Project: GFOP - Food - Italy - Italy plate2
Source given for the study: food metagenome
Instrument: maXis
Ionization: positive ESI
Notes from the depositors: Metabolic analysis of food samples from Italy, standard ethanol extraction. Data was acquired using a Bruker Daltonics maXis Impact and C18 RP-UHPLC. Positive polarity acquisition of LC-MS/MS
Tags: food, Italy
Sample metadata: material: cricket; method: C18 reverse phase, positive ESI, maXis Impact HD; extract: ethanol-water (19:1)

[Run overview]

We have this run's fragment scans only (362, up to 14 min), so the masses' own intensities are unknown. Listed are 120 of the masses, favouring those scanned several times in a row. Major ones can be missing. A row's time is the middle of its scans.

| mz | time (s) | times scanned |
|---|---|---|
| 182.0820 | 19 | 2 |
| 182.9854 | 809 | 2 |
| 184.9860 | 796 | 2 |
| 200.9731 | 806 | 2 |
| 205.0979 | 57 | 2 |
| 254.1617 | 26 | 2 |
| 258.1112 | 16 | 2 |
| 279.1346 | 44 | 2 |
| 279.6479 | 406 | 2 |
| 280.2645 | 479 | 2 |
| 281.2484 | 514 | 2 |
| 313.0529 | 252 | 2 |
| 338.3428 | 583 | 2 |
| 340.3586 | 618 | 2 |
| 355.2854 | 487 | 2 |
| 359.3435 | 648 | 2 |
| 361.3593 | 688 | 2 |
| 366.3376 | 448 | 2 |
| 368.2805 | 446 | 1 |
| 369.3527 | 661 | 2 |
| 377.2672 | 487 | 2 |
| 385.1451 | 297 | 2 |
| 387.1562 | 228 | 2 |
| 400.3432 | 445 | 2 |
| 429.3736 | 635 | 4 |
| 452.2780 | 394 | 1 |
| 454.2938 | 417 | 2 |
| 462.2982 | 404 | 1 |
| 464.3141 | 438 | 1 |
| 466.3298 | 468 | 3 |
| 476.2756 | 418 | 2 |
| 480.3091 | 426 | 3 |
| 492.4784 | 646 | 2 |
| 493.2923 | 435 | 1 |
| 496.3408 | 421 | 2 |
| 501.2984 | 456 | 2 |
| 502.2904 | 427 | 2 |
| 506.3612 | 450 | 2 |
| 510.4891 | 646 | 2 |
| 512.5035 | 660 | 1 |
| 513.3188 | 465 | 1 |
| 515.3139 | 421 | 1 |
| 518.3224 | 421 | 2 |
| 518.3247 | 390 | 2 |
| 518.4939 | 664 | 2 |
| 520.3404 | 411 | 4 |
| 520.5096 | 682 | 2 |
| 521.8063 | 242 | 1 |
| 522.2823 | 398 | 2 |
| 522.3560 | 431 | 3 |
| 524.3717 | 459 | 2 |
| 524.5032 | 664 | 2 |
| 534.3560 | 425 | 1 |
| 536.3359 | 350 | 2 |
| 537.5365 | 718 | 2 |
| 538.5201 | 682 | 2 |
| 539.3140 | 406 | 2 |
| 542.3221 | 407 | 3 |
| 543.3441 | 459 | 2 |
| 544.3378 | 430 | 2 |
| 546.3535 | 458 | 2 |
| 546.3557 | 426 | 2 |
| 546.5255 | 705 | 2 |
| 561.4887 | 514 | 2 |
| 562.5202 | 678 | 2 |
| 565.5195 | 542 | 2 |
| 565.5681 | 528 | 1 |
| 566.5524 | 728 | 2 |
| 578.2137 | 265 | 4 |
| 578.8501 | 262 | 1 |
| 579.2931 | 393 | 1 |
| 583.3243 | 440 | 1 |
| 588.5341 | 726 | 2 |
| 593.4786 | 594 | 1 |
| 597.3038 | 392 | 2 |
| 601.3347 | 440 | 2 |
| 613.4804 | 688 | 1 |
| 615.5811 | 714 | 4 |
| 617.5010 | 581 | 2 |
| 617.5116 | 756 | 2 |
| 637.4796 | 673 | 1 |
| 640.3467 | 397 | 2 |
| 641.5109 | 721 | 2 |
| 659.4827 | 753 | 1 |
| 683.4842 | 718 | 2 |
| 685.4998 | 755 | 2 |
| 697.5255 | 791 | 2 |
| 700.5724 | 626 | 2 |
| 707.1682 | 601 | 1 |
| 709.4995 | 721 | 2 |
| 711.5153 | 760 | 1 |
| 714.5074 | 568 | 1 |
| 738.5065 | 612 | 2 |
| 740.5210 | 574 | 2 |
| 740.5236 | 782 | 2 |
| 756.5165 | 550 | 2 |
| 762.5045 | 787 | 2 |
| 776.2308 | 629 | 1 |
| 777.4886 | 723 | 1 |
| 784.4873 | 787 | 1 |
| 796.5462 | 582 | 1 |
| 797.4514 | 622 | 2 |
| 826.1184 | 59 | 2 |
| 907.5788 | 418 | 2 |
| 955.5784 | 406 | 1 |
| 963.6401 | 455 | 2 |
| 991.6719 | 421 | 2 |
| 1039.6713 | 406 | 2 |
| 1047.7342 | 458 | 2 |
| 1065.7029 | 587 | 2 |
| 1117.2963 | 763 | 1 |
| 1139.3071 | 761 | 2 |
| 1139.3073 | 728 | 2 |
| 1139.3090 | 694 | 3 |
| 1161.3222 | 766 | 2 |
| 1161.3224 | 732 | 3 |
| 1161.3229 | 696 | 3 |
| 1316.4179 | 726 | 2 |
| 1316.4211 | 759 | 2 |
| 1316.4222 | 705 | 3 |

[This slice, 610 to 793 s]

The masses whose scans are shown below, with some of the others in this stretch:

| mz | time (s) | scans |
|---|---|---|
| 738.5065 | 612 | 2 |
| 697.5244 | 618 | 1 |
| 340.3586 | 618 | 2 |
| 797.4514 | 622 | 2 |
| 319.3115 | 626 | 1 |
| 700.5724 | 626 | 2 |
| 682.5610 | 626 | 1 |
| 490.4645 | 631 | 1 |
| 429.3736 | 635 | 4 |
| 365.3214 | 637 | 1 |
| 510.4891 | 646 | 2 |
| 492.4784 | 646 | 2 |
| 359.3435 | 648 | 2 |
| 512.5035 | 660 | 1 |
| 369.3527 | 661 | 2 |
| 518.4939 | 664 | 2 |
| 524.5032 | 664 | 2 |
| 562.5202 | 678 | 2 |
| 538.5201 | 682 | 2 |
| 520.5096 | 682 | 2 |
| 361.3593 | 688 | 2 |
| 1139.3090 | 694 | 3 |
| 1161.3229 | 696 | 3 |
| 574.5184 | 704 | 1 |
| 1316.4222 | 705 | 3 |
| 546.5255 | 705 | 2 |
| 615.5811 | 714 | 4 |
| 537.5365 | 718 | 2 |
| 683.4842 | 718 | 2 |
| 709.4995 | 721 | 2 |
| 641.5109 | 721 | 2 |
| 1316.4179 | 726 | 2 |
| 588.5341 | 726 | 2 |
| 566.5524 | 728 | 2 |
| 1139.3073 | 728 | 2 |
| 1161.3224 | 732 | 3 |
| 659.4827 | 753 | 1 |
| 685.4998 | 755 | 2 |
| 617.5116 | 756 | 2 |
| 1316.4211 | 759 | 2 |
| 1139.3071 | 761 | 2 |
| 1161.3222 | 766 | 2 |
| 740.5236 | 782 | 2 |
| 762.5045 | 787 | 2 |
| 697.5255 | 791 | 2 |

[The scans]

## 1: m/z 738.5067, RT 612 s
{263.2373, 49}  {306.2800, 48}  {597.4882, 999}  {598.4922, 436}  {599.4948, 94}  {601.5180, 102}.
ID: Lipid: PE 36:5 (C41H72NO8P, [M+H]+).
Annotated peaks:
  306.2800 = C20H36NO+
  263.2373 = C18H31O+

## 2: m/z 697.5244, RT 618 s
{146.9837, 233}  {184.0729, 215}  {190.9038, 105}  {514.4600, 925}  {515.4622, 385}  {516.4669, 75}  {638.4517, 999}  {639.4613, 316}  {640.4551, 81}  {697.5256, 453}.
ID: C37H75N2NaO6P+; most likely C37H75N2O6P as [M+Na]+. No structure assigned. Class: Sphingolipids.
Annotated peaks:
  697.5256 = precursor
  638.4517 = C34H66NNaO6P+ (C3H9N lost)
  514.4600 = C32H61NNaO2+

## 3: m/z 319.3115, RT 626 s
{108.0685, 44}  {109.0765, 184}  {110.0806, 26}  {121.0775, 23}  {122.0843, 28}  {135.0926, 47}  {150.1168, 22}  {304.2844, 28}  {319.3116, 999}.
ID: Composition C21H39N2+; not identified further.
Annotated peaks:
  319.3116 = precursor
  150.1168 = C9H14N2+•
  135.0926 = C8H11N2+
  122.0843 = C7H10N2+•
  121.0775 = C7H9N2+
  109.0765 = C6H9N2+
  108.0685 = C6H8N2+•

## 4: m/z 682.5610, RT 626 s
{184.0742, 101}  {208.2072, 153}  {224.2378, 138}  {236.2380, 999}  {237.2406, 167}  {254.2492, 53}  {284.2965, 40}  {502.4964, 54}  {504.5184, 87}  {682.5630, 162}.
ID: Likely the lipid HexCer 34:1;O2 (C40H77NO8, [M+H-H2O]+).
Annotated peaks:
  682.5630 = precursor
  504.5184 = C34H66NO+
  284.2965 = C18H38NO+
  254.2492 = C16H32NO+
  236.2380 = C16H30N+
  224.2378 = C15H30N+
  208.2072 = C14H26N+

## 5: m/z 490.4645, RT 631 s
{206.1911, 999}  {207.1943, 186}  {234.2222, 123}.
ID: Composition C32H60NO2+; not identified further. Class: Fatty Acyls.
Annotated peaks:
  234.2222 = C16H28N+
  206.1911 = C14H24N+

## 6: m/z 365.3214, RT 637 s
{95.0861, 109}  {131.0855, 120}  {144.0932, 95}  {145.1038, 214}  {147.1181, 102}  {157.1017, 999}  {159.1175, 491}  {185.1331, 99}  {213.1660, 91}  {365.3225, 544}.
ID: Best ion formula, uncertain: C27H41+.
Annotated peaks:
  365.3225 = precursor
  213.1660 = C16H21+
  185.1331 = C14H17+
  159.1175 = C12H15+
  157.1017 = C12H13+
  147.1181 = C11H15+
  131.0855 = C10H11+
  95.0861 = C7H11+

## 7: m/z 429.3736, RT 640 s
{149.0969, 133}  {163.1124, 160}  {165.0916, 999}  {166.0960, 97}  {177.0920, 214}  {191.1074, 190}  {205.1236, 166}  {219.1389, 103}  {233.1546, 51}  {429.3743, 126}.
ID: Composition C29H49O2+; not identified further.
Annotated peaks:
  429.3743 = precursor
  233.1546 = C15H21O2+
  219.1389 = C14H19O2+
  205.1236 = C13H17O2+
  191.1074 = C12H15O2+
  177.0920 = C11H13O2+
  165.0916 = C10H13O2+
  163.1124 = C11H15O+
  149.0969 = C10H13O+

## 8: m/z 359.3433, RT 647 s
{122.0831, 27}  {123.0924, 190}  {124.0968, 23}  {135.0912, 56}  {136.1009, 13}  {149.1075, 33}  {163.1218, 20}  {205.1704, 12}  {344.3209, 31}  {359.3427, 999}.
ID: Formula candidates: C24H43N2+, score 0.62. If C24H43N2+: fragment formulas: 205.1704 C13H21N2+, 149.1075 C9H13N2+, 123.0924 C7H11N2+. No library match.

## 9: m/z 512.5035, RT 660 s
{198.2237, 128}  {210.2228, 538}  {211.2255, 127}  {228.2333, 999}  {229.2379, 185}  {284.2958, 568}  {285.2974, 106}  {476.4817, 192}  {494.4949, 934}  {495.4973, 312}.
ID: Precursor loses H2O to 494.4949, 2 H2O to 476.4817. Formula candidates: C32H66NO3+, score 0.94. If right, neutral C32H65NO3, [M+H]+. If C32H66NO3+: assigned product ions: 494.4949 C32H64NO2+, 284.2958 C18H38NO+, 228.2333 C14H30NO+, 210.2228 C14H28N+, 198.2237 C13H28N+. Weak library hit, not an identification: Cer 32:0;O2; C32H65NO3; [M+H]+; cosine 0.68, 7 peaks.

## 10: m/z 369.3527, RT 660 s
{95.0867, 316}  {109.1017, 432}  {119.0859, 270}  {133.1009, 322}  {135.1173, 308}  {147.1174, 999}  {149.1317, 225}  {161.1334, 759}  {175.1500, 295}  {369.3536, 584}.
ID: Composition C27H45+; not identified further. Class: Steroids and steroid derivatives.
Annotated peaks:
  369.3536 = precursor
  175.1500 = C13H19+
  161.1334 = C12H17+
  147.1174 = C11H15+
  135.1173 = C10H15+
  133.1009 = C10H13+
  119.0859 = C9H11+
  109.1017 = C8H13+
  95.0867 = C7H11+

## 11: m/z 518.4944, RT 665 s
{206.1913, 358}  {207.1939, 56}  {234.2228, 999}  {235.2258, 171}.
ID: Best ion formula, uncertain: C34H64NO2+.
Annotated peaks:
  234.2228 = C16H28N+
  206.1913 = C14H24N+

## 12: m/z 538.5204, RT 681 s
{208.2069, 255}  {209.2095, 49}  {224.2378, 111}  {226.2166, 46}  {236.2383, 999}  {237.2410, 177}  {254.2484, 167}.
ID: A weak lead: Cer 34:1;O2, C34H67NO3, [M+H]+. A better scan would help confirm this.
Annotated peaks:
  254.2484 = C16H32NO+
  236.2383 = C16H30N+
  226.2166 = C14H28NO+
  224.2378 = C15H30N+
  208.2069 = C14H26N+

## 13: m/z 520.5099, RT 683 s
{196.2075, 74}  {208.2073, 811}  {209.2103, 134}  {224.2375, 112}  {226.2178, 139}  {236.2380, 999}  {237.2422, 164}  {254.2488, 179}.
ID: Elutes with scan 12, and together they fit one molecule, C34H67NO3, as [M+H]+ there and [M+H-H2O]+ here. That would make the ion C34H66NO2+.
Annotated peaks:
  254.2488 = C16H32NO+
  236.2380 = C16H30N+
  226.2178 = C14H28NO+
  224.2375 = C15H30N+
  208.2073 = C14H26N+
  196.2075 = C13H26N+

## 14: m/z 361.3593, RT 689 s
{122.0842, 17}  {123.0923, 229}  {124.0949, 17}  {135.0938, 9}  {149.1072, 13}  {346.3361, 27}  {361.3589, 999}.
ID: C24H45N2+; most likely C24H45N2 as [M]+. No structure assigned.
Possible structures for C24H45N2 [M]+ (probability):
  0.20 CCCCCCCCCCCCCCCCC[n+]1ccc(N(C)C)cc1 (in silico)
  0.80 something else
Annotated peaks:
  361.3589 = precursor
  346.3361 = C23H42N2+•
  149.1072 = C9H13N2+
  123.0923 = C7H11N2+

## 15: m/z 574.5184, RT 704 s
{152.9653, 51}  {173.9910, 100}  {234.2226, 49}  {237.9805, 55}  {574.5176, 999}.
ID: Best ion formula, uncertain: C35H69NNaO3+. This ion alone may not settle the call.

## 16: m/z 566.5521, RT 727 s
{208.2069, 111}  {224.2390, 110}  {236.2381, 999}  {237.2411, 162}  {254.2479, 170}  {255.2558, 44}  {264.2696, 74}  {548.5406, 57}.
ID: C36H72NO3+; most likely C36H71NO3 as [M+H]+. No structure assigned. Class: Sphingolipids.
Annotated peaks:
  548.5406 = C36H70NO2+ (H2O lost)
  264.2696 = C18H34N+
  254.2479 = C16H32NO+
  236.2381 = C16H30N+
  224.2390 = C15H30N+
  208.2069 = C14H26N+

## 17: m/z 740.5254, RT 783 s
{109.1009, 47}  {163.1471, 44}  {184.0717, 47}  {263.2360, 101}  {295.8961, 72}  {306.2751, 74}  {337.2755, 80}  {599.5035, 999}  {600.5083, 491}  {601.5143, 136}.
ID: phosphatidylethanolamine; PE 36:4; C41H74NO8P; [M+H]+.
Annotated peaks:
  599.5035 = C39H67O4+
  337.2755 = C21H37O3+
  109.1009 = C8H13+

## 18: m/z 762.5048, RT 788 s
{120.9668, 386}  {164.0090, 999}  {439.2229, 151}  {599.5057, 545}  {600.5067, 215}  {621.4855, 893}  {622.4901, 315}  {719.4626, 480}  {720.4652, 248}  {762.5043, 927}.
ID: Composition C41H74NNaO8P+; not identified further. Class: Glycerophospholipids.
Annotated peaks:
  762.5043 = precursor
  720.4652 = C38H68NNaO8P+ (C3H6 lost)
  719.4626 = C39H69NaO8P+ (C2H5N lost)
  621.4855 = C39H66NaO4+
  439.2229 = C21H37NaO6P+
  164.0090 = C2H8NNaO4P+

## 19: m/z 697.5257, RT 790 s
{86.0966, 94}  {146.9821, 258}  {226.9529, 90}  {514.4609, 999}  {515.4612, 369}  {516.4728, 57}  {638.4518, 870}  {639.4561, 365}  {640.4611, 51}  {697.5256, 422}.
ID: C37H75N2NaO6P+; most likely C37H75N2O6P as [M+Na]+. No structure assigned. Class: Sphingolipids.
Annotated peaks:
  638.4518 = C34H66NNaO6P+ (C3H9N lost)
  514.4609 = C32H61NNaO2+
  146.9821 = C2H5NaO4P+
  86.0966 = C5H12N+

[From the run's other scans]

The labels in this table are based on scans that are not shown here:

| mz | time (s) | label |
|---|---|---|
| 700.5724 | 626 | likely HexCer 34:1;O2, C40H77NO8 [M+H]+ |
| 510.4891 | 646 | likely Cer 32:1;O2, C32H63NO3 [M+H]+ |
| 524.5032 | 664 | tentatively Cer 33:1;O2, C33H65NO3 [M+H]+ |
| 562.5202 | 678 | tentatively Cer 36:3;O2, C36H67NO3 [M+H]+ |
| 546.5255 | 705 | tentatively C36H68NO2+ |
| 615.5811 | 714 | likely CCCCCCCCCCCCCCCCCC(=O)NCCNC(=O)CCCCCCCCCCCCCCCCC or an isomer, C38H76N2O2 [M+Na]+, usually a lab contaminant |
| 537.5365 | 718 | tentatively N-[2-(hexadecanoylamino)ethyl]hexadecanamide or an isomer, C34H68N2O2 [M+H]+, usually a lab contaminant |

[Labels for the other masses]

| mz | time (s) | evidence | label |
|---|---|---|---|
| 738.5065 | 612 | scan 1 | PE 36:5, C41H72NO8P [M+H]+ |
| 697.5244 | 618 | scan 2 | probably C37H75N2O6P [M+Na]+ |
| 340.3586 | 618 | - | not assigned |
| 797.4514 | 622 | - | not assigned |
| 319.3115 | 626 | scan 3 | C21H39N2+ |
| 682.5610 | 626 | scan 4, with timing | probably [M+H-H2O]+ of the molecule that gives 700.5724 (likely HexCer 34:1;O2) |
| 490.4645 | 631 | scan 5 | C32H60NO2+ |
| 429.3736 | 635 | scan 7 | C29H49O2+ |
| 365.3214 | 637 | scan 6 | tentatively C27H41+ |
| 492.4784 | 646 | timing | probably [M+H-H2O]+ of the molecule that gives 510.4891 (likely Cer 32:1;O2) |
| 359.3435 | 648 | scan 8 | not assigned |
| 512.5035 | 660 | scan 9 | not assigned |
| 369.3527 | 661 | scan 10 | C27H45+ |
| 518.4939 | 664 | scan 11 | tentatively C34H64NO2+ |
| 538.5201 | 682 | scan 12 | tentatively Cer 34:1;O2, C34H67NO3 [M+H]+ |
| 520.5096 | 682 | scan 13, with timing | probably [M+H-H2O]+ of the molecule that gives 538.5201 (tentatively Cer 34:1;O2) |
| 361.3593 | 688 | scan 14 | probably C24H45N2 [M]+ |
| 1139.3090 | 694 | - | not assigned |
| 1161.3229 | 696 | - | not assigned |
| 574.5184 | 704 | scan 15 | tentatively C35H69NNaO3+ |
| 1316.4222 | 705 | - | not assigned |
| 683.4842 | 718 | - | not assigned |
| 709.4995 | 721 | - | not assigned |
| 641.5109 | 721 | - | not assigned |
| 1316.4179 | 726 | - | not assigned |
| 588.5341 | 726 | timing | probably [M+Na]+ of the molecule that gives 566.5524 (C36H71NO3) |
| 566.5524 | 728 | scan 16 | probably C36H71NO3 [M+H]+ |
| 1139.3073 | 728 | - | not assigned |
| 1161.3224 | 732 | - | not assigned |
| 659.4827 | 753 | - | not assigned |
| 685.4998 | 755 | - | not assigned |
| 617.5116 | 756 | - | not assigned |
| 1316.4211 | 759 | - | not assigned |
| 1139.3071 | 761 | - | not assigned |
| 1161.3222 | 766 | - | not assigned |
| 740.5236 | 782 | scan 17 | PE 36:4, C41H74NO8P [M+H]+ |
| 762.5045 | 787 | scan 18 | C41H74NNaO8P+ |
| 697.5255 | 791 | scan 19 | probably C37H75N2O6P [M+Na]+ |

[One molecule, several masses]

- At 626 s, 2 masses probably come from one molecule, likely HexCer 34:1;O2 (C40H77NO8): 700.5724 [M+H]+ and 682.5610 [M+H-H2O]+.
- At 646 s, 2 masses probably come from one molecule, likely Cer 32:1;O2 (C32H63NO3): 510.4891 [M+H]+ and 492.4784 [M+H-H2O]+.
- At 682 s, 2 masses probably come from one molecule, tentatively Cer 34:1;O2 (C34H67NO3): 538.5201 [M+H]+ and 520.5096 [M+H-H2O]+.
- At 728 s, 2 masses probably come from one molecule, C36H71NO3: 566.5524 [M+H]+ and 588.5341 [M+Na]+.